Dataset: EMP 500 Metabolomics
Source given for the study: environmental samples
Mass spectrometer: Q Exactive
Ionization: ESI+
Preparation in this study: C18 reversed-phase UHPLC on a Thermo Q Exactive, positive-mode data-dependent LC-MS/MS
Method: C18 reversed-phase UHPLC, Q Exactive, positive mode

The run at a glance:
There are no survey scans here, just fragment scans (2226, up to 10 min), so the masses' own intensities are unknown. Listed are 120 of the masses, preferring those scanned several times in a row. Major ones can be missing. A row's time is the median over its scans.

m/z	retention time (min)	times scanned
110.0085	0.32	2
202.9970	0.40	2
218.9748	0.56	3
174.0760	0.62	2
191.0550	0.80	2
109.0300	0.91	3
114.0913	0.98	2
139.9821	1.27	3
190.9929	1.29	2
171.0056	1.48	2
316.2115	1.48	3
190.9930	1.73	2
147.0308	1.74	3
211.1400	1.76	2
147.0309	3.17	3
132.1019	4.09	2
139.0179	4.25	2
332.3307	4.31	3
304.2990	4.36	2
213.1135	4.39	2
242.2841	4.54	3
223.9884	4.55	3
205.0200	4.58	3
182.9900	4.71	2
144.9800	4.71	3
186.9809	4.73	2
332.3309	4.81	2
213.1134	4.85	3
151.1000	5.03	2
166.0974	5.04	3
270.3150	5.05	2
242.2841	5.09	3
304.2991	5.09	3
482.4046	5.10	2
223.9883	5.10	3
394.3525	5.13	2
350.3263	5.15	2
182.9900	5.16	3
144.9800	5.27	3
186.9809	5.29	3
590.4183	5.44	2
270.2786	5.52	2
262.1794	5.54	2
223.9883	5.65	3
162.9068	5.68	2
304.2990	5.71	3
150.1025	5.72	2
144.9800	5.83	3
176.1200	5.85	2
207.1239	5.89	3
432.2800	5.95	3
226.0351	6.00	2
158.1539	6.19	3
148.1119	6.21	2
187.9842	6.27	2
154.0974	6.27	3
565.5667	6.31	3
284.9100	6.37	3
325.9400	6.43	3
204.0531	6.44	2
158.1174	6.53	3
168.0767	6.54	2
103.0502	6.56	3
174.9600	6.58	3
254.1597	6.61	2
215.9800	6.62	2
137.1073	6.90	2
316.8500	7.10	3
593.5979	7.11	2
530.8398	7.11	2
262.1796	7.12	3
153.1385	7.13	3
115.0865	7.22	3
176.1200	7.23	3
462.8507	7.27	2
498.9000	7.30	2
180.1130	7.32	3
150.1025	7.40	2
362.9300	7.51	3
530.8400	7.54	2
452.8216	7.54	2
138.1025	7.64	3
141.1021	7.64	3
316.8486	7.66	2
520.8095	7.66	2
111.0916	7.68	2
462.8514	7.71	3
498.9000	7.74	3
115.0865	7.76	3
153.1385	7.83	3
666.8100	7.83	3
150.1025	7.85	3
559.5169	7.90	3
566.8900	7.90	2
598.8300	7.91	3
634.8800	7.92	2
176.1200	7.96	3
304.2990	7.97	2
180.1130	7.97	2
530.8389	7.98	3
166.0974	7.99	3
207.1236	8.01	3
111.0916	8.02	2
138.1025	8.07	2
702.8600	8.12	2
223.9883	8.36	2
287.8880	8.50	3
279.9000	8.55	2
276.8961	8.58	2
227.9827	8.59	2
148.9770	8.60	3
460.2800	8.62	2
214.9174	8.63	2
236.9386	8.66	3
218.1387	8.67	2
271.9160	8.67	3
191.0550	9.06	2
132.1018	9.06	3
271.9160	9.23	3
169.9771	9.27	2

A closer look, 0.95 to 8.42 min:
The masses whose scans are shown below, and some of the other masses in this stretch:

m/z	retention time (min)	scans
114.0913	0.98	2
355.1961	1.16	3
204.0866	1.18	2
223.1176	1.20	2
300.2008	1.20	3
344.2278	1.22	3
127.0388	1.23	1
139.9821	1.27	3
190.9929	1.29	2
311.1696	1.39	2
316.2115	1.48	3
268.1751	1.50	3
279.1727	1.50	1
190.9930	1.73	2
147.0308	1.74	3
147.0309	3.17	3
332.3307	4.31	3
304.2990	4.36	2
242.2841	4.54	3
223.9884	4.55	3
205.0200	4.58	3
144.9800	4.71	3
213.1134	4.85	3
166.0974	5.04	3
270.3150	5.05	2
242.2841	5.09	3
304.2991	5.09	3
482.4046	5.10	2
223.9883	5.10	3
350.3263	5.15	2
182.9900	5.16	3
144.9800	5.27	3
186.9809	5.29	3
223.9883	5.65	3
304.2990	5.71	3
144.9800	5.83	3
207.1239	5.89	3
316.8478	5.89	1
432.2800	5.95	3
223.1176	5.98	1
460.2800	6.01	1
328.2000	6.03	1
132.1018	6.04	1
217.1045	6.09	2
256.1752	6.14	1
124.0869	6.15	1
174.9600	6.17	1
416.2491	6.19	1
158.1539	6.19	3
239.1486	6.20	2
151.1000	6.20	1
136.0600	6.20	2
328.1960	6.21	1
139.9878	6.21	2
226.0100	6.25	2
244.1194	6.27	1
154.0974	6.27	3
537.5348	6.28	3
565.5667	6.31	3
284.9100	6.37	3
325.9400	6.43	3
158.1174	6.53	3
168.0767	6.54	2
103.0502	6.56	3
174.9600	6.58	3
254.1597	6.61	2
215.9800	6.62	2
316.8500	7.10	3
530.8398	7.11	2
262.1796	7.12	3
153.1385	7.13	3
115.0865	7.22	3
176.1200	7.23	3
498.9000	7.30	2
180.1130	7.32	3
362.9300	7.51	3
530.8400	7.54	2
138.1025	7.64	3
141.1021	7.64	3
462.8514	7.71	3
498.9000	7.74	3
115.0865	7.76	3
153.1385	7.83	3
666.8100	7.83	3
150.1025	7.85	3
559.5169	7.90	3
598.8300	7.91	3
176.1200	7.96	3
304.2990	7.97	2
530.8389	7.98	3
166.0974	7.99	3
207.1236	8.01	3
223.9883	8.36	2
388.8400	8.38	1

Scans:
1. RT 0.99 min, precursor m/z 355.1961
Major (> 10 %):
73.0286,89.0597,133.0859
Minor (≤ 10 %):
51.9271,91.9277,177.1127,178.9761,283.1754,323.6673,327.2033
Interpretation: Likely formula C15H30O9 ([M+H]+, ion C15H31O9+). Class: Carboxylic acids and derivatives.
Possible structures for C15H30O9 [M+H]+ (probability): O=COCCOCCOCCOCCOCCOCCOCCO (in silico) 0.22; none of these 0.78
Peak formulas, by exact mass: m/z 283.1754 C12H27O7+; m/z 177.1127 C8H17O4+; m/z 133.0859 C6H13O3+; m/z 89.0597 C4H9O2+; m/z 73.0286 C3H5O2+

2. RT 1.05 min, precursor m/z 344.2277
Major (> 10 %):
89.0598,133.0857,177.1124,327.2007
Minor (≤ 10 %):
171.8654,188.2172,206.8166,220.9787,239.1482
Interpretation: heptaethylene glycol, OCCOCCOCCOCCOCCOCCOCCO; C14H30O8, [M+NH4]+. No standard was run.
Possible structures for C14H30O8 [M+NH4]+ (probability): heptaethylene glycol, OCCOCCOCCOCCOCCOCCOCCO 0.95; none of these 0.05
Peak formulas, by exact mass: m/z 327.2007 C14H31O8+; m/z 239.1482 C10H23O6+; m/z 177.1124 C8H17O4+; m/z 133.0857 C6H13O3+; m/z 89.0598 C4H9O2+

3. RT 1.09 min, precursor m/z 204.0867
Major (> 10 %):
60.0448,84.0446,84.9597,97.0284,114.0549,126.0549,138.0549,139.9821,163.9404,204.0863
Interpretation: The ion is C8H14NO5+.
Peak formulas, by exact mass: m/z 204.0863 C8H14NO5+ precursor; m/z 138.0549 C7H8NO2+; m/z 126.0549 C6H8NO2+; m/z 114.0549 C5H8NO2+; m/z 97.0284 C5H5O2+; m/z 84.0446 C4H6NO+; m/z 60.0448 C2H6NO+

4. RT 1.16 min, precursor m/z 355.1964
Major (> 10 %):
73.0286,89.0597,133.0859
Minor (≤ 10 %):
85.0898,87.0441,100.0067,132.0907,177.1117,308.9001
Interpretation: Likely formula C15H30O9 ([M+H]+, ion C15H31O9+). Class: Carboxylic acids and derivatives.
Possible structures for C15H30O9 [M+H]+ (probability): O=COCCOCCOCCOCCOCCOCCOCCO (in silico) 0.22; none of these 0.78
Peak formulas, by exact mass: m/z 177.1117 C8H17O4+; m/z 133.0859 C6H13O3+; m/z 89.0597 C4H9O2+; m/z 73.0286 C3H5O2+

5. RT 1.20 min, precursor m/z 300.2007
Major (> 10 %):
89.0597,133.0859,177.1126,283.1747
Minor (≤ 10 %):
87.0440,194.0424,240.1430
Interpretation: Hexaethylene glycol, OCCOCCOCCOCCOCCOCCO; C12H26O7, [M+NH4]+. No standard was run. Class: Organooxygen compounds.
Possible structures for C12H26O7 [M+NH4]+ (probability): Hexaethylene glycol, OCCOCCOCCOCCOCCOCCO 0.94; none of these 0.06
Peak formulas, by exact mass: m/z 283.1747 C12H27O7+; m/z 133.0859 C6H13O3+; m/z 89.0597 C4H9O2+

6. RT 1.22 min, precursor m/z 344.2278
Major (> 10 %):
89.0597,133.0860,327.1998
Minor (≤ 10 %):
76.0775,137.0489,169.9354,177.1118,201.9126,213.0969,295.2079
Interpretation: heptaethylene glycol, OCCOCCOCCOCCOCCOCCOCCO; C14H30O8, [M+NH4]+. No standard was run.
Possible structures for C14H30O8 [M+NH4]+ (probability): heptaethylene glycol, OCCOCCOCCOCCOCCOCCOCCO 0.94; none of these 0.06
Peak formulas, by exact mass: m/z 327.1998 C14H31O8+; m/z 213.0969 C7H17O7+; m/z 177.1118 C8H17O4+; m/z 133.0860 C6H13O3+; m/z 89.0597 C4H9O2+

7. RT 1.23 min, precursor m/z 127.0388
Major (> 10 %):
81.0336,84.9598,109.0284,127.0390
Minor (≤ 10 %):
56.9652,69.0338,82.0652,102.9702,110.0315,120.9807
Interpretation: The ion is C6H7O3+.
Peak formulas, by exact mass: m/z 127.0390 C6H7O3+ precursor; m/z 109.0284 C6H5O2+; m/z 81.0336 C5H5O+

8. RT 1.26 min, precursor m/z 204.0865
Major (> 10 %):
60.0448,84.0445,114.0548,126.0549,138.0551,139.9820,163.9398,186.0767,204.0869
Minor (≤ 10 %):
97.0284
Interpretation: The ion is C8H14NO5+.
Possible structures (probability): CC1=NC2C(O1)OC(CO)C(O)C2O as [M+H]+ 0.08; N-acetylglucosamine, CC(=O)NC1C(O)OC(CO)C(O)C1O as [M+H-H2O]+ 0.06; N-Acetyl-glucopyranosylamine, CC(=O)NC1OC(CO)C(O)C(O)C1O as [M+H-H2O]+ 0.04; none of these 0.82
Peak formulas, by exact mass: m/z 204.0869 C8H14NO5+ precursor; m/z 186.0767 C8H12NO4+; m/z 138.0551 C7H8NO2+; m/z 126.0549 C6H8NO2+; m/z 114.0548 C5H8NO2+; m/z 97.0284 C5H5O2+; m/z 84.0445 C4H6NO+; m/z 60.0448 C2H6NO+

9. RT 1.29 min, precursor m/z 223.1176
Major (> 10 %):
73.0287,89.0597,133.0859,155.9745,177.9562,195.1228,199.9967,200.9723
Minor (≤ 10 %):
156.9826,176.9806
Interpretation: Likely formula C9H18O6 ([M+H]+, ion C9H19O6+).
Possible structures for C9H18O6 [M+H]+ (probability): 2-[2-[2-(2-hydroxyethoxy)ethoxy]ethoxy]ethyl formate, O=COCCOCCOCCOCCO 0.62; none of these 0.38
Peak formulas, by exact mass: m/z 195.1228 C8H19O5+; m/z 133.0859 C6H13O3+; m/z 89.0597 C4H9O2+; m/z 73.0287 C3H5O2+

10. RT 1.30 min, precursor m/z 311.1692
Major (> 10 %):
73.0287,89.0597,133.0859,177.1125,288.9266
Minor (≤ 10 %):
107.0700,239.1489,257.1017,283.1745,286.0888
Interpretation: Likely formula C13H26O8 ([M+H]+, ion C13H27O8+). Class: Carboxylic acids and derivatives.
Possible structures for C13H26O8 [M+H]+ (probability): O=COCCOCCOCCOCCOCCOCCO 0.58; O=C(O)CCOCCOCCOCCOCCOCCO 0.03; none of these 0.39
Peak formulas, by exact mass: m/z 283.1745 C12H27O7+; m/z 239.1489 C10H23O6+; m/z 177.1125 C8H17O4+; m/z 133.0859 C6H13O3+; m/z 89.0597 C4H9O2+; m/z 73.0287 C3H5O2+

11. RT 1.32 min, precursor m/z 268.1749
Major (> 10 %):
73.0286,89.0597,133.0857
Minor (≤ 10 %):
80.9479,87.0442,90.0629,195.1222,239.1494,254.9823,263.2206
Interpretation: Likely formula C11H22O6 ([M+NH4]+, ion C11H26NO6+).
Possible structures for C11H22O6 [M+NH4]+ (probability): CCOCCOCCOCCOCCOC=O (in silico) 0.10; 3-[2-[2-[2-(2-hydroxyethoxy)ethoxy]ethoxy]ethoxy]propanal, O=CCCOCCOCCOCCOCCO 0.09; 2-[2-[2-[2-(oxiran-2-ylmethoxy)ethoxy]ethoxy]ethoxy]ethanol, OCCOCCOCCOCCOCC1CO1 0.04; none of these 0.77
Peak formulas, by exact mass: m/z 239.1494 C10H23O6+; m/z 195.1222 C8H19O5+; m/z 133.0857 C6H13O3+; m/z 89.0597 C4H9O2+; m/z 87.0442 C4H7O2+; m/z 73.0286 C3H5O2+

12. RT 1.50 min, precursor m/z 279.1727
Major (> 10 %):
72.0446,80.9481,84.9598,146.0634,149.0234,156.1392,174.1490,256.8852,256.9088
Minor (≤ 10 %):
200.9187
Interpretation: Tentative formulas, best first: C12H27N2O3S+, score 0.36. Fragments with one fitting formula: 156.1392 C9H18NO+, 72.0446 C3H6NO+.

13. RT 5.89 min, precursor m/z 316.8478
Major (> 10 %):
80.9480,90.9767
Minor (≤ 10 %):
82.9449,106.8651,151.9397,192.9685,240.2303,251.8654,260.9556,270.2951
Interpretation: Reads as inorganic or metal-containing ion.

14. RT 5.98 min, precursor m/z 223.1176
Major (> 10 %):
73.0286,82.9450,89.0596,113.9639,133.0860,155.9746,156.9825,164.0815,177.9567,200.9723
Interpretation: Likely formula C9H18O6 ([M+H]+, ion C9H19O6+). Some main peaks are unassigned, so the spectrum may be mixed.

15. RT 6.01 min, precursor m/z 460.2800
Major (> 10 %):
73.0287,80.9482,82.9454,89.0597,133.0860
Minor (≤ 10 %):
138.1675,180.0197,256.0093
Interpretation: Tentative formulas, best first: C25H38N3O5+, score 0.26. Fragments with one fitting formula: 133.0860 C6H13O3+, 89.0597 C4H9O2+, 73.0287 C3H5O2+.

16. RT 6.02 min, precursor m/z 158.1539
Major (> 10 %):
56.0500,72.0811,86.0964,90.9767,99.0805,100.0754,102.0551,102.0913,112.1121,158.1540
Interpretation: Likely formula C9H19NO ([M+H]+, ion C9H20NO+).
Peak formulas, by exact mass: m/z 158.1540 C9H20NO+ precursor; m/z 112.1121 C7H14N+; m/z 102.0913 C5H12NO+; m/z 100.0754 C5H10NO+; m/z 99.0805 C6H11O+; m/z 86.0964 C5H12N+; m/z 72.0811 C4H10N+; m/z 56.0500 C3H6N+

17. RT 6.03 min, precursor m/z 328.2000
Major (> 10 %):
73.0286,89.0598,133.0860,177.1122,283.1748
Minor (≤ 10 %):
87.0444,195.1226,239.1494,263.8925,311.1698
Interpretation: Fragments with one fitting formula: 89.0598 C4H9O2+, 73.0286 C3H5O2+.

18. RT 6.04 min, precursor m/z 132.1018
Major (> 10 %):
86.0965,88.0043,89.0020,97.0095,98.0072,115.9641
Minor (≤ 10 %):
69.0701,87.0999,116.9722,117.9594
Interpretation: [M+H]+ of C6H13NO2; a weak lead is Leucine, CC(C)CC(N)C(=O)O or something close to it. Some main peaks are unassigned, so the spectrum may be mixed.

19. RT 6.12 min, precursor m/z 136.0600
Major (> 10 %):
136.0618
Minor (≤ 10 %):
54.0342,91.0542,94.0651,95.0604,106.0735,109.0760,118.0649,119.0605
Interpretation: Tentative composition C4H10NO4+. A better scan would help confirm this.

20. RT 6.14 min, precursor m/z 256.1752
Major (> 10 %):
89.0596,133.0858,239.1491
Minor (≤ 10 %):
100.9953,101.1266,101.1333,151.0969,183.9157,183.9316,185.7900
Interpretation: [M+NH4]+ of C10H22O6, probably pentaethylene glycol, OCCOCCOCCOCCOCCO.
Possible structures for C10H22O6 [M+NH4]+ (probability): pentaethylene glycol, OCCOCCOCCOCCOCCO 0.89; none of these 0.11
Peak formulas, by exact mass: m/z 239.1491 C10H23O6+; m/z 151.0969 C6H15O4+; m/z 133.0858 C6H13O3+; m/z 101.1333 C7H17+; m/z 89.0596 C4H9O2+

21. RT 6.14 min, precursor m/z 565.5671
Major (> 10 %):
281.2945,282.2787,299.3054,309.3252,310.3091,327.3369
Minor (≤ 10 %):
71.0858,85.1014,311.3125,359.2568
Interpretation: Likely N-[2-(hexadecanoylamino)ethyl]octadecanamide, CCCCCCCCCCCCCCCCCC(=O)NCCNC(=O)CCCCCCCCCCCCCCC or a close isomer (C36H72N2O2, [M+H]+).
Peak formulas, by exact mass: m/z 327.3369 C20H43N2O+; m/z 310.3091 C20H40NO+; m/z 309.3252 C20H41N2+; m/z 299.3054 C18H39N2O+; m/z 282.2787 C18H36NO+; m/z 281.2945 C18H37N2+; m/z 85.1014 C6H13+; m/z 71.0858 C5H11+

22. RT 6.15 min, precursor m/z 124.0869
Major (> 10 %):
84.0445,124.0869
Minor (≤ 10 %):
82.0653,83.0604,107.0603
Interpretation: The ion is C6H10N3+.

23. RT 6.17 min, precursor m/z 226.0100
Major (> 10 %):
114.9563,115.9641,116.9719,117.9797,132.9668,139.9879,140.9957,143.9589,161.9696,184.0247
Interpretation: Reads as inorganic or metal-containing ion.

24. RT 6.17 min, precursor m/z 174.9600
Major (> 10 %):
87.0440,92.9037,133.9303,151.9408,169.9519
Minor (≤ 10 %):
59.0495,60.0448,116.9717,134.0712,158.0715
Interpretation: Reads as inorganic or metal-containing ion.

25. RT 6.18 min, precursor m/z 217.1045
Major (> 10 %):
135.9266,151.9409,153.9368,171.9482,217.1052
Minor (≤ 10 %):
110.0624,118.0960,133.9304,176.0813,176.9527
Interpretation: Reads as inorganic or metal-containing ion.

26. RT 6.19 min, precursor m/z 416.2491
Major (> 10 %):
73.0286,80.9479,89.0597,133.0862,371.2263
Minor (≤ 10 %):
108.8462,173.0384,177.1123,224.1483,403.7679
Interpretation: Likely formula C17H34O10 ([M+NH4]+, ion C17H38NO10+).
Possible structures for C17H34O10 [M+NH4]+ (probability): O=COCCOCCOCCOCCOCCOCCOCCOCCO (in silico) 0.21; none of these 0.79
Peak formulas, by exact mass: m/z 371.2263 C16H35O9+; m/z 224.1483 C9H22NO5+; m/z 177.1123 C8H17O4+; m/z 133.0862 C6H13O3+; m/z 89.0597 C4H9O2+; m/z 73.0286 C3H5O2+

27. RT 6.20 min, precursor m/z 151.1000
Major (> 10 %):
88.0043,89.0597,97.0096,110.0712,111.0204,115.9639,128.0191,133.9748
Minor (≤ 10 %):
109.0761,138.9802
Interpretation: Unknown.

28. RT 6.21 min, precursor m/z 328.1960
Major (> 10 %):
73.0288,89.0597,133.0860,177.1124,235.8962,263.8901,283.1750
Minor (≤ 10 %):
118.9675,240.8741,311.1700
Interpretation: [M+NH4]+ of C13H26O8, probably O=COCCOCCOCCOCCOCCOCCO.
Possible structures for C13H26O8 [M+NH4]+ (probability): O=COCCOCCOCCOCCOCCOCCO 0.73; none of these 0.27
Peak formulas, by exact mass: m/z 311.1700 C13H27O8+; m/z 283.1750 C12H27O7+; m/z 177.1124 C8H17O4+; m/z 133.0860 C6H13O3+; m/z 89.0597 C4H9O2+; m/z 73.0288 C3H5O2+

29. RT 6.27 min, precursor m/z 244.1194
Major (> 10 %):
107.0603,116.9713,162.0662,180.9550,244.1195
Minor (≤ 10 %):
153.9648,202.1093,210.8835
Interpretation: Precursor loses C2H2O to 202.1093. Fragments with one fitting formula: 107.0603 C6H7N2+.

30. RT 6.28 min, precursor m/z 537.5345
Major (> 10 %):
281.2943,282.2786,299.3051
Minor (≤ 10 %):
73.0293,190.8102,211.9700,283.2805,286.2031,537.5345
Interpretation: [M+H]+ of C34H68N2O2; a weak lead is N-[2-(hexadecanoylamino)ethyl]hexadecanamide, CCCCCCCCCCCCCCCC(=O)NCCNC(=O)CCCCCCCCCCCCCCC or something close to it.
Peak formulas, by exact mass: m/z 537.5345 C34H69N2O2+ precursor; m/z 299.3051 C18H39N2O+; m/z 282.2786 C18H36NO+; m/z 281.2943 C18H37N2+

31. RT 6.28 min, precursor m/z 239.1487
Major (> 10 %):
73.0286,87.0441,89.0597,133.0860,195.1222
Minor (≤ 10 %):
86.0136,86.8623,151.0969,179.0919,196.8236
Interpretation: [M+H]+ of C10H22O6, probably pentaethylene glycol, OCCOCCOCCOCCOCCO. Class: Organooxygen compounds.
Possible structures for C10H22O6 [M+H]+ (probability): pentaethylene glycol, OCCOCCOCCOCCOCCO 0.88; none of these 0.12
Peak formulas, by exact mass: m/z 195.1222 C8H19O5+; m/z 133.0860 C6H13O3+; m/z 89.0597 C4H9O2+; m/z 87.0441 C4H7O2+; m/z 73.0286 C3H5O2+

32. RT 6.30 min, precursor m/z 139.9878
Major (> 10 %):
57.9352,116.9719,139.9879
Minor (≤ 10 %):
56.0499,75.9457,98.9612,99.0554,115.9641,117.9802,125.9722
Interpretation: Reads as inorganic or metal-containing ion.

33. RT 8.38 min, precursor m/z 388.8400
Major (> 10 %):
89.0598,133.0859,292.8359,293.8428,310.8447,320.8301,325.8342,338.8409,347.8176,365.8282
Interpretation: Reads as inorganic or metal-containing ion.

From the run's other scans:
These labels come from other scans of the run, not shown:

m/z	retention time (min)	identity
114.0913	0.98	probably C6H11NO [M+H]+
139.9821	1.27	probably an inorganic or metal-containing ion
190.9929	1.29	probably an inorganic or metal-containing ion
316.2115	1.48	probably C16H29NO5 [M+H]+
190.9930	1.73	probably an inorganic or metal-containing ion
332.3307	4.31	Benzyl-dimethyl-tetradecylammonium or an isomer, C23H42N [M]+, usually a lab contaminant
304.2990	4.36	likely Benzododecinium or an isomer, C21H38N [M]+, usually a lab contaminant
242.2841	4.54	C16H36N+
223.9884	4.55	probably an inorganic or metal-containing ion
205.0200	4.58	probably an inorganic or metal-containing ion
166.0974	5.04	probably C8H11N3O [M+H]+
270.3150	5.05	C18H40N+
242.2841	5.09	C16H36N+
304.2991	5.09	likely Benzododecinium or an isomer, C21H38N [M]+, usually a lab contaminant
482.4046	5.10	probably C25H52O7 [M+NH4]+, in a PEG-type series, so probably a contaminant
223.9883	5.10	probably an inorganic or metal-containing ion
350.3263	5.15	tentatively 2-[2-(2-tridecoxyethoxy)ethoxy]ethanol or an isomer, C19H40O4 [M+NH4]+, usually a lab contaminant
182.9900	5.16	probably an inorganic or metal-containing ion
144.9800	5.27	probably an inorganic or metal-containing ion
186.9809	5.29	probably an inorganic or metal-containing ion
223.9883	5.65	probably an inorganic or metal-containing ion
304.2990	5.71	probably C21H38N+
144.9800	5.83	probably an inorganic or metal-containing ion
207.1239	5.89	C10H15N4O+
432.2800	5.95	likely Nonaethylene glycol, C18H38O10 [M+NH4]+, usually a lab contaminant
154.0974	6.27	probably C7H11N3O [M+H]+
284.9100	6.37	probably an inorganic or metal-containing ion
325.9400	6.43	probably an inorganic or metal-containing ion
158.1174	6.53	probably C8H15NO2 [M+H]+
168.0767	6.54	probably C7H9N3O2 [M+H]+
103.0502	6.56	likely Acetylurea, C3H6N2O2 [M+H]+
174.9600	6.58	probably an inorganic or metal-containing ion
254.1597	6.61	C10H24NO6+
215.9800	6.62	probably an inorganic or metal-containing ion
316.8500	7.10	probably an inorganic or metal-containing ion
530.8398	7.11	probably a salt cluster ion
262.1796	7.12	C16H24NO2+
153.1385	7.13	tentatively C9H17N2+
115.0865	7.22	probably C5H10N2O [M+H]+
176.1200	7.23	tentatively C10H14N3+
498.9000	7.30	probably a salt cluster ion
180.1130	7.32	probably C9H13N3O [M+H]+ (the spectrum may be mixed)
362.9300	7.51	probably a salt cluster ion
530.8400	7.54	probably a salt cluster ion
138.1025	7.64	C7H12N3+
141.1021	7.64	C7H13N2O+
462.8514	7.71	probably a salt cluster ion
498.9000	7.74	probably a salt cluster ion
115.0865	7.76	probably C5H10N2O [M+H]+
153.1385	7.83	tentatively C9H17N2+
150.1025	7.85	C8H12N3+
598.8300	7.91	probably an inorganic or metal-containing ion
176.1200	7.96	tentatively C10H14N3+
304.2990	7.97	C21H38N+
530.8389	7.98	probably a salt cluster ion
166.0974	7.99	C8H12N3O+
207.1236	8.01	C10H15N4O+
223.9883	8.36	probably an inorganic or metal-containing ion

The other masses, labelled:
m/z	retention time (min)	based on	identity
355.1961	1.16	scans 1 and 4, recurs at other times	probably C15H30O9 [M+H]+ (perhaps background, or a peak's tail)
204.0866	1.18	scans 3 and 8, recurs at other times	C8H14NO5+ (perhaps background, or a peak's tail)
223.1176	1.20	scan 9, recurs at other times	probably C9H18O6 [M+H]+ (perhaps background, or a peak's tail)
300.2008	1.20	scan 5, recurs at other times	Hexaethylene glycol, C12H26O7 [M+NH4]+, usually a lab contaminant (perhaps background, or a peak's tail)
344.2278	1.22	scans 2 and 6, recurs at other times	heptaethylene glycol, C14H30O8 [M+NH4]+, usually a lab contaminant (perhaps background, or a peak's tail)
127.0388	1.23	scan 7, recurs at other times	C6H7O3+ (perhaps background, or a peak's tail)
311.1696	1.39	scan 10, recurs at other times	probably C13H26O8 [M+H]+ (perhaps background, or a peak's tail)
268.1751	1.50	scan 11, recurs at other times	probably C11H22O6 [M+NH4]+ (perhaps background, or a peak's tail)
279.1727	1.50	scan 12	unlabelled
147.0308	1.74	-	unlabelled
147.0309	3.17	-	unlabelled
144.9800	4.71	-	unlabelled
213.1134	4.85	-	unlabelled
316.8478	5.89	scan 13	probably an inorganic or metal-containing ion
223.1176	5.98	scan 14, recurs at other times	probably C9H18O6 [M+H]+ (the spectrum may be mixed) (perhaps background, or a peak's tail)
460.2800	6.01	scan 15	unlabelled
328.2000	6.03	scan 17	unlabelled
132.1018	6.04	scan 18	tentatively Leucine or an isomer, C6H13NO2 [M+H]+ (the spectrum may be mixed)
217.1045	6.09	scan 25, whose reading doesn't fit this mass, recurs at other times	unlabelled (perhaps background, or a peak's tail)
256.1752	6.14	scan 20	likely pentaethylene glycol, C10H22O6 [M+NH4]+, usually a lab contaminant
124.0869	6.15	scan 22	probably C6H10N3+
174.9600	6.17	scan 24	probably an inorganic or metal-containing ion
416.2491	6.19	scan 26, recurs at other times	probably C17H34O10 [M+NH4]+ (perhaps background, or a peak's tail)
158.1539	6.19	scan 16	probably C9H19NO [M+H]+
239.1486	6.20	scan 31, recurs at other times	likely pentaethylene glycol, C10H22O6 [M+H]+, usually a lab contaminant (perhaps background, or a peak's tail)
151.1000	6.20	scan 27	unlabelled
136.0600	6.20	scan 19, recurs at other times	tentatively C4H10NO4+ (perhaps background, or a peak's tail)
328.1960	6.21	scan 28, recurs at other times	likely O=COCCOCCOCCOCCOCCOCCO, C13H26O8 [M+NH4]+, usually a lab contaminant (perhaps background, or a peak's tail)
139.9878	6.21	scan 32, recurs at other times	probably an inorganic or metal-containing ion (perhaps background, or a peak's tail)
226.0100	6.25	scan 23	probably an inorganic or metal-containing ion
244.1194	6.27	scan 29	unlabelled
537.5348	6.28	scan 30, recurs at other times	tentatively N-[2-(hexadecanoylamino)ethyl]hexadecanamide or an isomer, C34H68N2O2 [M+H]+, usually a lab contaminant (perhaps background, or a peak's tail)
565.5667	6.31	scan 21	likely N-[2-(hexadecanoylamino)ethyl]octadecanamide or an isomer, C36H72N2O2 [M+H]+, usually a lab contaminant
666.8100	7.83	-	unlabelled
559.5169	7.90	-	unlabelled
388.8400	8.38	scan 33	probably an inorganic or metal-containing ion